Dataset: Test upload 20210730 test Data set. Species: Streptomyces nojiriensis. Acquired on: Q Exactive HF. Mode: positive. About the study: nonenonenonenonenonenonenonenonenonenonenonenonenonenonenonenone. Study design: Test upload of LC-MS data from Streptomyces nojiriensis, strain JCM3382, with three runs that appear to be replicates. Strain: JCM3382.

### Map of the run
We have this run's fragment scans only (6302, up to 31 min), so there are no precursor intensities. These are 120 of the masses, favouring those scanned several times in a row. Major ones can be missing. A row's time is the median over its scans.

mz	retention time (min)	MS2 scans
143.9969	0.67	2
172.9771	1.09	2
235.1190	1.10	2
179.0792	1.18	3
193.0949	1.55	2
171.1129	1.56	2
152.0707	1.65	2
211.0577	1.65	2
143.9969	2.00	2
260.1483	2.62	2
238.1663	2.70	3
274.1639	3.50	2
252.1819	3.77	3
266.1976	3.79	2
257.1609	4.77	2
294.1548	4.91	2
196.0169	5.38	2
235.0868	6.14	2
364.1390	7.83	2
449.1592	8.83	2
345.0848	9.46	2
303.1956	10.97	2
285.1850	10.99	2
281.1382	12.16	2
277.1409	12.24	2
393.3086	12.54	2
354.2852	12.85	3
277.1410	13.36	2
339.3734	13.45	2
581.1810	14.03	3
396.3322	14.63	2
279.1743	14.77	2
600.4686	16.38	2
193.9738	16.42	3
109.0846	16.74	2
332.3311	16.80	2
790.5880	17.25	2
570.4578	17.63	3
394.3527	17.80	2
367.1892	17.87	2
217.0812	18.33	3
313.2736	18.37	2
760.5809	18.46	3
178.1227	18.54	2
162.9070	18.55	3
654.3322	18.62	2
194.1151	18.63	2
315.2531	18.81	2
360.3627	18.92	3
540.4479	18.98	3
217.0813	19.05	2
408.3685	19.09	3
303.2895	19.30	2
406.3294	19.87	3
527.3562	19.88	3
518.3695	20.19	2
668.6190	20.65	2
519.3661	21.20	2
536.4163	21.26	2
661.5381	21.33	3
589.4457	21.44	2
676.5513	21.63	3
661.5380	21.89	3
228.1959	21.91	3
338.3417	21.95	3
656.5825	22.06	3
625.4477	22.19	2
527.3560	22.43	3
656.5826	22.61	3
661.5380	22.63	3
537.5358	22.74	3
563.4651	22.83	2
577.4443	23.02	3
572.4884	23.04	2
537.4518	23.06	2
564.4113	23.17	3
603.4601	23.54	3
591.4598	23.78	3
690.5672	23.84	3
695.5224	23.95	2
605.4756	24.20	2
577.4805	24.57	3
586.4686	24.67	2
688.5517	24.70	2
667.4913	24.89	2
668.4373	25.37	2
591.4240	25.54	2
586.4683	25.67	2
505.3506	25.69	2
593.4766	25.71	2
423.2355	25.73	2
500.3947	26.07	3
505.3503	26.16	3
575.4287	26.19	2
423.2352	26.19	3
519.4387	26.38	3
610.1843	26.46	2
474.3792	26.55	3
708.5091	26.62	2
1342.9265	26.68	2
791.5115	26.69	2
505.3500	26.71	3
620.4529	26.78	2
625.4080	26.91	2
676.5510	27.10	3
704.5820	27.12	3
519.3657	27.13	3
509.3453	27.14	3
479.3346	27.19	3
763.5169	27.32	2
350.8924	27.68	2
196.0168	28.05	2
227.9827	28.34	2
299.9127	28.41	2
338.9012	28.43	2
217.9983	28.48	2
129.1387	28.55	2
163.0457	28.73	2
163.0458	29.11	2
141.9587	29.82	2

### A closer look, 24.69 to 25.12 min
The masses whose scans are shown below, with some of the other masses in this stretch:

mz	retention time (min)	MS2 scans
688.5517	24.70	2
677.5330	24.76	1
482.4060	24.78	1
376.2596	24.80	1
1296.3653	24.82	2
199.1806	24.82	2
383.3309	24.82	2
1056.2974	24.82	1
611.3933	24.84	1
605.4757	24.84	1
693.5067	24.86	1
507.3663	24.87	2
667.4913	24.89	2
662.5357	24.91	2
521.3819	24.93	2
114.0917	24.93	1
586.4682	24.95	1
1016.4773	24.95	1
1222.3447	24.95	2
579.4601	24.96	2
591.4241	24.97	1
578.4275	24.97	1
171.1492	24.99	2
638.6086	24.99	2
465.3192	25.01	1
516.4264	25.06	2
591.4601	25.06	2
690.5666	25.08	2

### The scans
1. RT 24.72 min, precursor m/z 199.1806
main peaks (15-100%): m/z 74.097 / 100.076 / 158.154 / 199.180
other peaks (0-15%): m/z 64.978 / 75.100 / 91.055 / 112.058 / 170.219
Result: Ion formula C11H23N2O+; adduct and structure open. Confidence 0.99. Likely class: Organic carbonic acids and derivatives.
Peaks: m/z 74.097 C4H12N+; m/z 91.055 C7H7+; m/z 100.076 C5H10NO+; m/z 158.154 C9H20NO+; m/z 199.180 precursor

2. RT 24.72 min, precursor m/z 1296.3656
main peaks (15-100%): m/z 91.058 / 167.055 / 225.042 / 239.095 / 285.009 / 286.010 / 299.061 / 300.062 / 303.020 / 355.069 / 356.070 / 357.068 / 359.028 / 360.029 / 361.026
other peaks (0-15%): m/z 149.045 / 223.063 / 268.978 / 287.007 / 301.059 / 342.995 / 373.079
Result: Likely siloxane background ion. Confidence 0.95.

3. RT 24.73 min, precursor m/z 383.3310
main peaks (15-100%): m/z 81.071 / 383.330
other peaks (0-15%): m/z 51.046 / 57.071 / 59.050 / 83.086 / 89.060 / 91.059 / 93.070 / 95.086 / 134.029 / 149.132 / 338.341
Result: Tentative composition C27H43O+. Confidence 0.81.
Peaks: m/z 57.071 C4H9+; m/z 59.050 C3H7O+; m/z 81.071 C6H9+; m/z 83.086 C6H11+; m/z 93.070 C7H9+; m/z 95.086 C7H11+; m/z 149.132 C11H17+; m/z 383.330 precursor
Candidates for C27H42O [M+H]+, with the chance of each: 3,5-cholestadien-7-one, CC(C)CCCC(C)C1CCC2C3C(=O)C=C4C=CCCC4(C)C3CCC12C, p=0.16; CC(C)CCCC(C)C1CCC2C3C(C=O)=C4C=CCCC4(C)C3CCC12C, p=0.09; CC(C)CCCC(C)C1CCC2C3C=CC4CC(=O)C=CC4(C)C3CCC12C, p=0.06; other, p=0.69

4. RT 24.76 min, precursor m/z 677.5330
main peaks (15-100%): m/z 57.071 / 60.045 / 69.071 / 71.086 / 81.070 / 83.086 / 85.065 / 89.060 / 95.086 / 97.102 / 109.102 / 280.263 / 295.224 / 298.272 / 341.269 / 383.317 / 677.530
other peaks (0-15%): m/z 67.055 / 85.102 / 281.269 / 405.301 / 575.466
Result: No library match. No formula scored well. Low-mass fragments fit 109.102 C8H13+, 97.102 C7H13+, 95.086 C7H11+, 85.102 C6H13+, 85.065 C5H9O+, 83.086 C6H11+, 81.070 C6H9+.

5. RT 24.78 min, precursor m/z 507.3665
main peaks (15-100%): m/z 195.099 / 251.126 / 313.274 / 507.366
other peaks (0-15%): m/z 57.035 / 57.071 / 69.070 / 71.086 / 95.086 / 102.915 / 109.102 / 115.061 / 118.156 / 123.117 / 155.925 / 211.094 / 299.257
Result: Tentative composition C28H52NaO6+.
Peaks: m/z 57.071 C4H9+; m/z 69.070 C5H9+; m/z 71.086 C5H11+; m/z 95.086 C7H11+; m/z 109.102 C8H13+; m/z 123.117 C9H15+; m/z 195.099 C9H16NaO3+; m/z 211.094 C9H16NaO4+; m/z 251.126 C12H20NaO4+; m/z 313.274 C19H37O3+; m/z 507.366 precursor

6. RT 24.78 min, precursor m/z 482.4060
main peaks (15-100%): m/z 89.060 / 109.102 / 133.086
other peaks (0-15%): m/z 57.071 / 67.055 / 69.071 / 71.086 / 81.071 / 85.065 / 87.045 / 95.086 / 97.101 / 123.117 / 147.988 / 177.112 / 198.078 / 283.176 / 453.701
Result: Ion C25H56NO7+, likely [M+NH4]+ of C25H52O7; structure open. Confidence 0.89. Likely class: Organooxygen compounds.
Peaks: m/z 57.071 C4H9+; m/z 67.055 C5H7+; m/z 69.071 C5H9+; m/z 71.086 C5H11+; m/z 81.071 C6H9+; m/z 85.065 C5H9O+; m/z 87.045 C4H7O2+; m/z 95.086 C7H11+; m/z 97.101 C7H13+; m/z 109.102 C8H13+; m/z 123.117 C9H15+; m/z 283.176 C12H27O7+
Candidates for C25H52O7 [M+NH4]+, with the chance of each: CCCCCCCCCCCCCOCCOCCOCCOCCOCCOCCO, p=0.21; CCCCCCCCCCCC(C)OCCOCCOCCOCCOCCOCCO (in silico), p=0.12; CC(C)CCCCCCCCCCOCCOCCOCCOCCOCCOCCO, p=0.03; other, p=0.64

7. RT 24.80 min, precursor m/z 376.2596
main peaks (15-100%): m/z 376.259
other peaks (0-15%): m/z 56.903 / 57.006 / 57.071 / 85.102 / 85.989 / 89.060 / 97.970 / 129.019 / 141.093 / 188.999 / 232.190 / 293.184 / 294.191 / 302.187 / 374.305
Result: Tentative composition C21H34N3O3+. This spectrum alone may not be enough to confirm it.

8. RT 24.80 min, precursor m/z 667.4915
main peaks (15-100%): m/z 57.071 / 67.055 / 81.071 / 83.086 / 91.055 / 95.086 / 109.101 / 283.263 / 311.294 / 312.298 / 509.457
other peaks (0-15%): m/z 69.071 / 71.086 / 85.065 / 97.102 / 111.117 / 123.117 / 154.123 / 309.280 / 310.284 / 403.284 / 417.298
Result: Ion C40H68NaO6+, likely [M+Na]+ of C40H68O6; structure open. This ion alone may not settle the call. Confidence 0.92.
Peaks: m/z 57.071 C4H9+; m/z 67.055 C5H7+; m/z 69.071 C5H9+; m/z 71.086 C5H11+; m/z 81.071 C6H9+; m/z 83.086 C6H11+; m/z 85.065 C5H9O+; m/z 91.055 C7H7+; m/z 95.086 C7H11+; m/z 97.102 C7H13+; m/z 109.101 C8H13+; m/z 111.117 C8H15+; m/z 123.117 C9H15+; m/z 283.263 C18H35O2+; m/z 309.280 C20H37O2+; m/z 403.284 C25H39O4+; m/z 417.298 C24H42NaO4+; m/z 509.457 C32H61O4+

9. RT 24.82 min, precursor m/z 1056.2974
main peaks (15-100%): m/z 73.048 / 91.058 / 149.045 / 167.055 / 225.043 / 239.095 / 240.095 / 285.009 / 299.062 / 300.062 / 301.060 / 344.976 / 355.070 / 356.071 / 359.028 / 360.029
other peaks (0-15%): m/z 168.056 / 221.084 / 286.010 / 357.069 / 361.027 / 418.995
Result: Likely siloxane background ion. Confidence 0.95.

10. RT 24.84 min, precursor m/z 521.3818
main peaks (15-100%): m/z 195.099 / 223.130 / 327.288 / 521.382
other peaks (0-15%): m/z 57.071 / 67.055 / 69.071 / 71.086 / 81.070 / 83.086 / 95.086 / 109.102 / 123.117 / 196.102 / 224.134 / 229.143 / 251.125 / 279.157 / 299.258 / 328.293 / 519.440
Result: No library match. No formula scored well. Low-mass fragments fit 123.117 C9H15+, 109.102 C8H13+, 95.086 C7H11+, 81.070 C6H9+, 71.086 C5H11+.

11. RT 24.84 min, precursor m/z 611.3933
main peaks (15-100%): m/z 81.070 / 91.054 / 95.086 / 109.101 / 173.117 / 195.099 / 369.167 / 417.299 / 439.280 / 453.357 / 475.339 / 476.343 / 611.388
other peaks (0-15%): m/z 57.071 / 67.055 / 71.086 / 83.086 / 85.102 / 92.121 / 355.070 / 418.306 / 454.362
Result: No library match. No formula scored well. Low-mass fragments fit 109.101 C8H13+, 95.086 C7H11+, 85.102 C6H13+, 83.086 C6H11+, 81.070 C6H9+.

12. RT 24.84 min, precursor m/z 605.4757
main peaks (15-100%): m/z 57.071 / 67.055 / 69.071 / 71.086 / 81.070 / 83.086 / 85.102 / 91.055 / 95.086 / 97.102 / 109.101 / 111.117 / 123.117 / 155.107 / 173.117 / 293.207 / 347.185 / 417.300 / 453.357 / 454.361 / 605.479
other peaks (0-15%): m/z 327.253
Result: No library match. No formula scored well. Low-mass fragments fit 155.107 C9H15O2+, 123.117 C9H15+, 111.117 C8H15+, 109.101 C8H13+, 97.102 C7H13+, 95.086 C7H11+, 91.055 C7H7+, 85.102 C6H13+, 83.086 C6H11+, 81.070 C6H9+.

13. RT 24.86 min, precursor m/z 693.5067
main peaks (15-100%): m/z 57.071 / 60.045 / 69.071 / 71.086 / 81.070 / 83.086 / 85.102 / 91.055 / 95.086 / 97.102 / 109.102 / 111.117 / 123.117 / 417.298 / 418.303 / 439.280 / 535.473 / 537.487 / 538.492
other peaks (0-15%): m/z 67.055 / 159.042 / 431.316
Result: Tentative composition C42H70NaO6+. This ion alone may not settle the call. Confidence 0.73.
Peaks: m/z 57.071 C4H9+; m/z 67.055 C5H7+; m/z 69.071 C5H9+; m/z 71.086 C5H11+; m/z 81.070 C6H9+; m/z 83.086 C6H11+; m/z 85.102 C6H13+; m/z 91.055 C7H7+; m/z 95.086 C7H11+; m/z 97.102 C7H13+; m/z 109.102 C8H13+; m/z 111.117 C8H15+; m/z 123.117 C9H15+; m/z 159.042 C8H8NaO2+; m/z 417.298 C24H42NaO4+; m/z 431.316 C27H43O4+; m/z 535.473 C34H63O4+

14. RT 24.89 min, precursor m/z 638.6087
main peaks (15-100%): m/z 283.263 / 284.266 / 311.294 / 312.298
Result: Ion formula C40H80NO4+; adduct and structure open. Confidence 0.95.
Peaks: m/z 283.263 C18H35O2+; m/z 311.294 C20H39O2+

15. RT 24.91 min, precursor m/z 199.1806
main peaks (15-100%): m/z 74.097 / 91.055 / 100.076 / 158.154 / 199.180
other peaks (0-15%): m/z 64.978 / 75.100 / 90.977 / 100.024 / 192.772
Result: Ion formula C11H23N2O+; adduct and structure open. Confidence 0.99. Likely class: Organic carbonic acids and derivatives.
Peaks: m/z 74.097 C4H12N+; m/z 91.055 C7H7+; m/z 100.076 C5H10NO+; m/z 158.154 C9H20NO+; m/z 199.180 precursor

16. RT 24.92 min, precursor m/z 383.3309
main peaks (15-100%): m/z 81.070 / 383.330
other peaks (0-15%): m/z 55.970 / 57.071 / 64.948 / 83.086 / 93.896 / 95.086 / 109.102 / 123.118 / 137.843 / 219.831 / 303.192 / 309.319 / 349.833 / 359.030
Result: Tentative composition C27H43O+. This scan alone may not settle the call. Confidence 0.79.
Peaks: m/z 57.071 C4H9+; m/z 81.070 C6H9+; m/z 83.086 C6H11+; m/z 95.086 C7H11+; m/z 109.102 C8H13+; m/z 123.118 C9H15+; m/z 383.330 precursor
Candidates for C27H42O [M+H]+, with the chance of each: 3,5-cholestadien-7-one, CC(C)CCCC(C)C1CCC2C3C(=O)C=C4C=CCCC4(C)C3CCC12C, p=0.11; CC(C)CCCC(C)C1CCC2C3C(C=O)=C4C=CCCC4(C)C3CCC12C, p=0.07; CC(C)CCCC(C)C1CCC2C3C=CC4CC(=O)C=CC4(C)C3CCC12C, p=0.04; other, p=0.78

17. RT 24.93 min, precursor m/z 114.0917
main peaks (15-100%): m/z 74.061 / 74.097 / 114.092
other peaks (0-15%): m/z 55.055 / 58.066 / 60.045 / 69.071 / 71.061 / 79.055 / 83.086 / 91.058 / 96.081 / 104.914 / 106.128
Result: Tentative composition C6H12NO+. Confidence 0.84.
Peaks: m/z 55.055 C4H7+; m/z 58.066 C3H8N+; m/z 60.045 C2H6NO+; m/z 69.071 C5H9+; m/z 74.061 C3H8NO+; m/z 79.055 C6H7+; m/z 96.081 C6H10N+; m/z 114.092 precursor

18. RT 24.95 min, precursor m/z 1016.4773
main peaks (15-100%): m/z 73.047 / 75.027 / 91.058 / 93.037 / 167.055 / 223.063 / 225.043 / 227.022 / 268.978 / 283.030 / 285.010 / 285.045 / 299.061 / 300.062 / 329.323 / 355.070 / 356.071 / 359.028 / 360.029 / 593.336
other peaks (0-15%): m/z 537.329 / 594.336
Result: Likely siloxane background ion. Confidence 0.95.

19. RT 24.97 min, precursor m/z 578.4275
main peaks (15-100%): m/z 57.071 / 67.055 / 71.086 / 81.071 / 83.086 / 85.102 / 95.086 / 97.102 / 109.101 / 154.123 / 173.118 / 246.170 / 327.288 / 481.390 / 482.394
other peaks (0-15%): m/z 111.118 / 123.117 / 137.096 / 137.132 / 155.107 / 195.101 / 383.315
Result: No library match. No formula scored well. Low-mass fragments fit 173.118 C9H17O3+, 155.107 C9H15O2+, 154.123 C9H16NO+, 137.132 C10H17+, 137.096 C9H13O+, 123.117 C9H15+, 109.101 C8H13+, 97.102 C7H13+, 85.102 C6H13+, 83.086 C6H11+.

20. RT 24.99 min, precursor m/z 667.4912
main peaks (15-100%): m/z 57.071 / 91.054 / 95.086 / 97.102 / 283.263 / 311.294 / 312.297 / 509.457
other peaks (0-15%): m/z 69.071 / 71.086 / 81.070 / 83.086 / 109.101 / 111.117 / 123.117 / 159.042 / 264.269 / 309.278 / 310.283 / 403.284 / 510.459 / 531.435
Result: Ion C40H68NaO6+, likely [M+Na]+ of C40H68O6; structure open. This ion alone may not settle the call. Confidence 0.92.
Peaks: m/z 57.071 C4H9+; m/z 69.071 C5H9+; m/z 71.086 C5H11+; m/z 81.070 C6H9+; m/z 83.086 C6H11+; m/z 91.054 C7H7+; m/z 95.086 C7H11+; m/z 97.102 C7H13+; m/z 109.101 C8H13+; m/z 111.117 C8H15+; m/z 123.117 C9H15+; m/z 159.042 C8H8NaO2+; m/z 283.263 C18H35O2+; m/z 311.294 C20H39O2+; m/z 403.284 C23H40NaO4+; m/z 509.457 C32H61O4+

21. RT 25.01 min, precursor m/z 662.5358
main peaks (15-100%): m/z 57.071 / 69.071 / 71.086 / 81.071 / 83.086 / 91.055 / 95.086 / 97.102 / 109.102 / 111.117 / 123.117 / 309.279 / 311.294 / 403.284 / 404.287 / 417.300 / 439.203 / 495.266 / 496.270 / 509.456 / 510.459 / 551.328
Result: This mass peaks at the same time as that of scan 8, and together they fit one molecule, C40H68O6, as [M+Na]+ there and [M+NH4]+ here. The ion is then C40H72NO6+.
Peaks: m/z 57.071 C4H9+; m/z 69.071 C5H9+; m/z 71.086 C5H11+; m/z 81.071 C6H9+; m/z 83.086 C6H11+; m/z 91.055 C7H7+; m/z 95.086 C7H11+; m/z 97.102 C7H13+; m/z 109.102 C8H13+; m/z 111.117 C8H15+; m/z 123.117 C9H15+; m/z 309.279 C20H37O2+; m/z 403.284 C25H39O4+; m/z 509.456 C32H61O4+

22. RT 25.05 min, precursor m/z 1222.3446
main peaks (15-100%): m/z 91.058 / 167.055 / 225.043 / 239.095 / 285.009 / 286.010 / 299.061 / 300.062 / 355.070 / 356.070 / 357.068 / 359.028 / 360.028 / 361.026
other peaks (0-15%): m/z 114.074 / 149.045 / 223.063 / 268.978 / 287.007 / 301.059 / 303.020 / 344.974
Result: Likely siloxane background ion. Confidence 0.95.

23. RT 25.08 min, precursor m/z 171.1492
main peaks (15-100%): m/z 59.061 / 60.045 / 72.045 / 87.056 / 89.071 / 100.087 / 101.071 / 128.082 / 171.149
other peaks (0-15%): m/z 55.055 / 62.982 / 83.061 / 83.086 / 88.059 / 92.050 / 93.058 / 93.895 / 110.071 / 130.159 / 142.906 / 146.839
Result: Ion C9H19N2O+, likely [M+H]+ of C9H18N2O; structure open. Confidence 0.86.
Peaks: m/z 55.055 C4H7+; m/z 59.061 C2H7N2+; m/z 60.045 C2H6NO+; m/z 72.045 C3H6NO+; m/z 83.061 C4H7N2+; m/z 83.086 C6H11+; m/z 87.056 C3H7N2O+; m/z 89.071 C3H9N2O+; m/z 92.050 C6H6N+; m/z 101.071 C4H9N2O+; m/z 171.149 precursor

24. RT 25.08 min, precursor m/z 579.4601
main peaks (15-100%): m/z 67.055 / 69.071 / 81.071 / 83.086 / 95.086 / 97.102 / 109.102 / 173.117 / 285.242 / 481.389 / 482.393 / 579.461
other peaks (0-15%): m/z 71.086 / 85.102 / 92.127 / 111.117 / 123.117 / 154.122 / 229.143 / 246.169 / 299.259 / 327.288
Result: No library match. No formula scored well. Low-mass fragments fit 173.117 C9H17O3+, 123.117 C9H15+, 111.117 C8H15+, 109.102 C8H13+, 97.102 C7H13+, 95.086 C7H11+, 83.086 C6H11+.

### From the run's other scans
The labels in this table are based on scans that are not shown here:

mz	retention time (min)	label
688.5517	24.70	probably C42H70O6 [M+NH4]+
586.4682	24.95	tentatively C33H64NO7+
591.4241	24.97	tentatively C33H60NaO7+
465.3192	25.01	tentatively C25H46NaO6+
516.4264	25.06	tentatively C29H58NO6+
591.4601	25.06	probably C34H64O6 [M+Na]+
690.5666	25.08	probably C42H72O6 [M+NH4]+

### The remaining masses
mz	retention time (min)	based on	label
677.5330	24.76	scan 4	unlabelled
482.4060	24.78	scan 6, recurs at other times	probably C25H52O7 [M+NH4]+ (perhaps background, or a peak's tail)
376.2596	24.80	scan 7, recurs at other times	tentatively C21H34N3O3+ (perhaps background, or a peak's tail)
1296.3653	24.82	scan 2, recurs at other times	probably a siloxane background ion (perhaps background, or a peak's tail)
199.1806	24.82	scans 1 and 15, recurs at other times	C11H23N2O+ (perhaps background, or a peak's tail)
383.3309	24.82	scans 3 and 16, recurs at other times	tentatively C27H43O+ (perhaps background, or a peak's tail)
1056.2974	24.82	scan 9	probably a siloxane background ion
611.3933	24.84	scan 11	unlabelled
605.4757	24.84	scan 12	unlabelled
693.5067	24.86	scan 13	tentatively C42H70NaO6+
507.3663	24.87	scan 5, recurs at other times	tentatively C28H52NaO6+ (perhaps background, or a peak's tail)
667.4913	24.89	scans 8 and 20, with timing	probably [M+Na]+ of the molecule that gives 662.5357 (C40H68O6)
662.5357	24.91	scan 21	probably C40H68O6 [M+NH4]+
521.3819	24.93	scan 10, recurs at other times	unlabelled (perhaps background, or a peak's tail)
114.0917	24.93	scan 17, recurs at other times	tentatively C6H12NO+ (perhaps background, or a peak's tail)
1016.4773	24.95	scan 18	probably a siloxane background ion
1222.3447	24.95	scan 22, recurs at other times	probably a siloxane background ion (perhaps background, or a peak's tail)
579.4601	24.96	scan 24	unlabelled
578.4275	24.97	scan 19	unlabelled
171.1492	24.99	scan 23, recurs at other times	probably C9H18N2O [M+H]+ (perhaps background, or a peak's tail)
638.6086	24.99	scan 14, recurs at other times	C40H80NO4+ (perhaps background, or a peak's tail)

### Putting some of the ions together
- At 24.91 min, 2 masses probably come from one molecule, C40H68O6: 662.5357 [M+NH4]+ and 667.4913 [M+Na]+.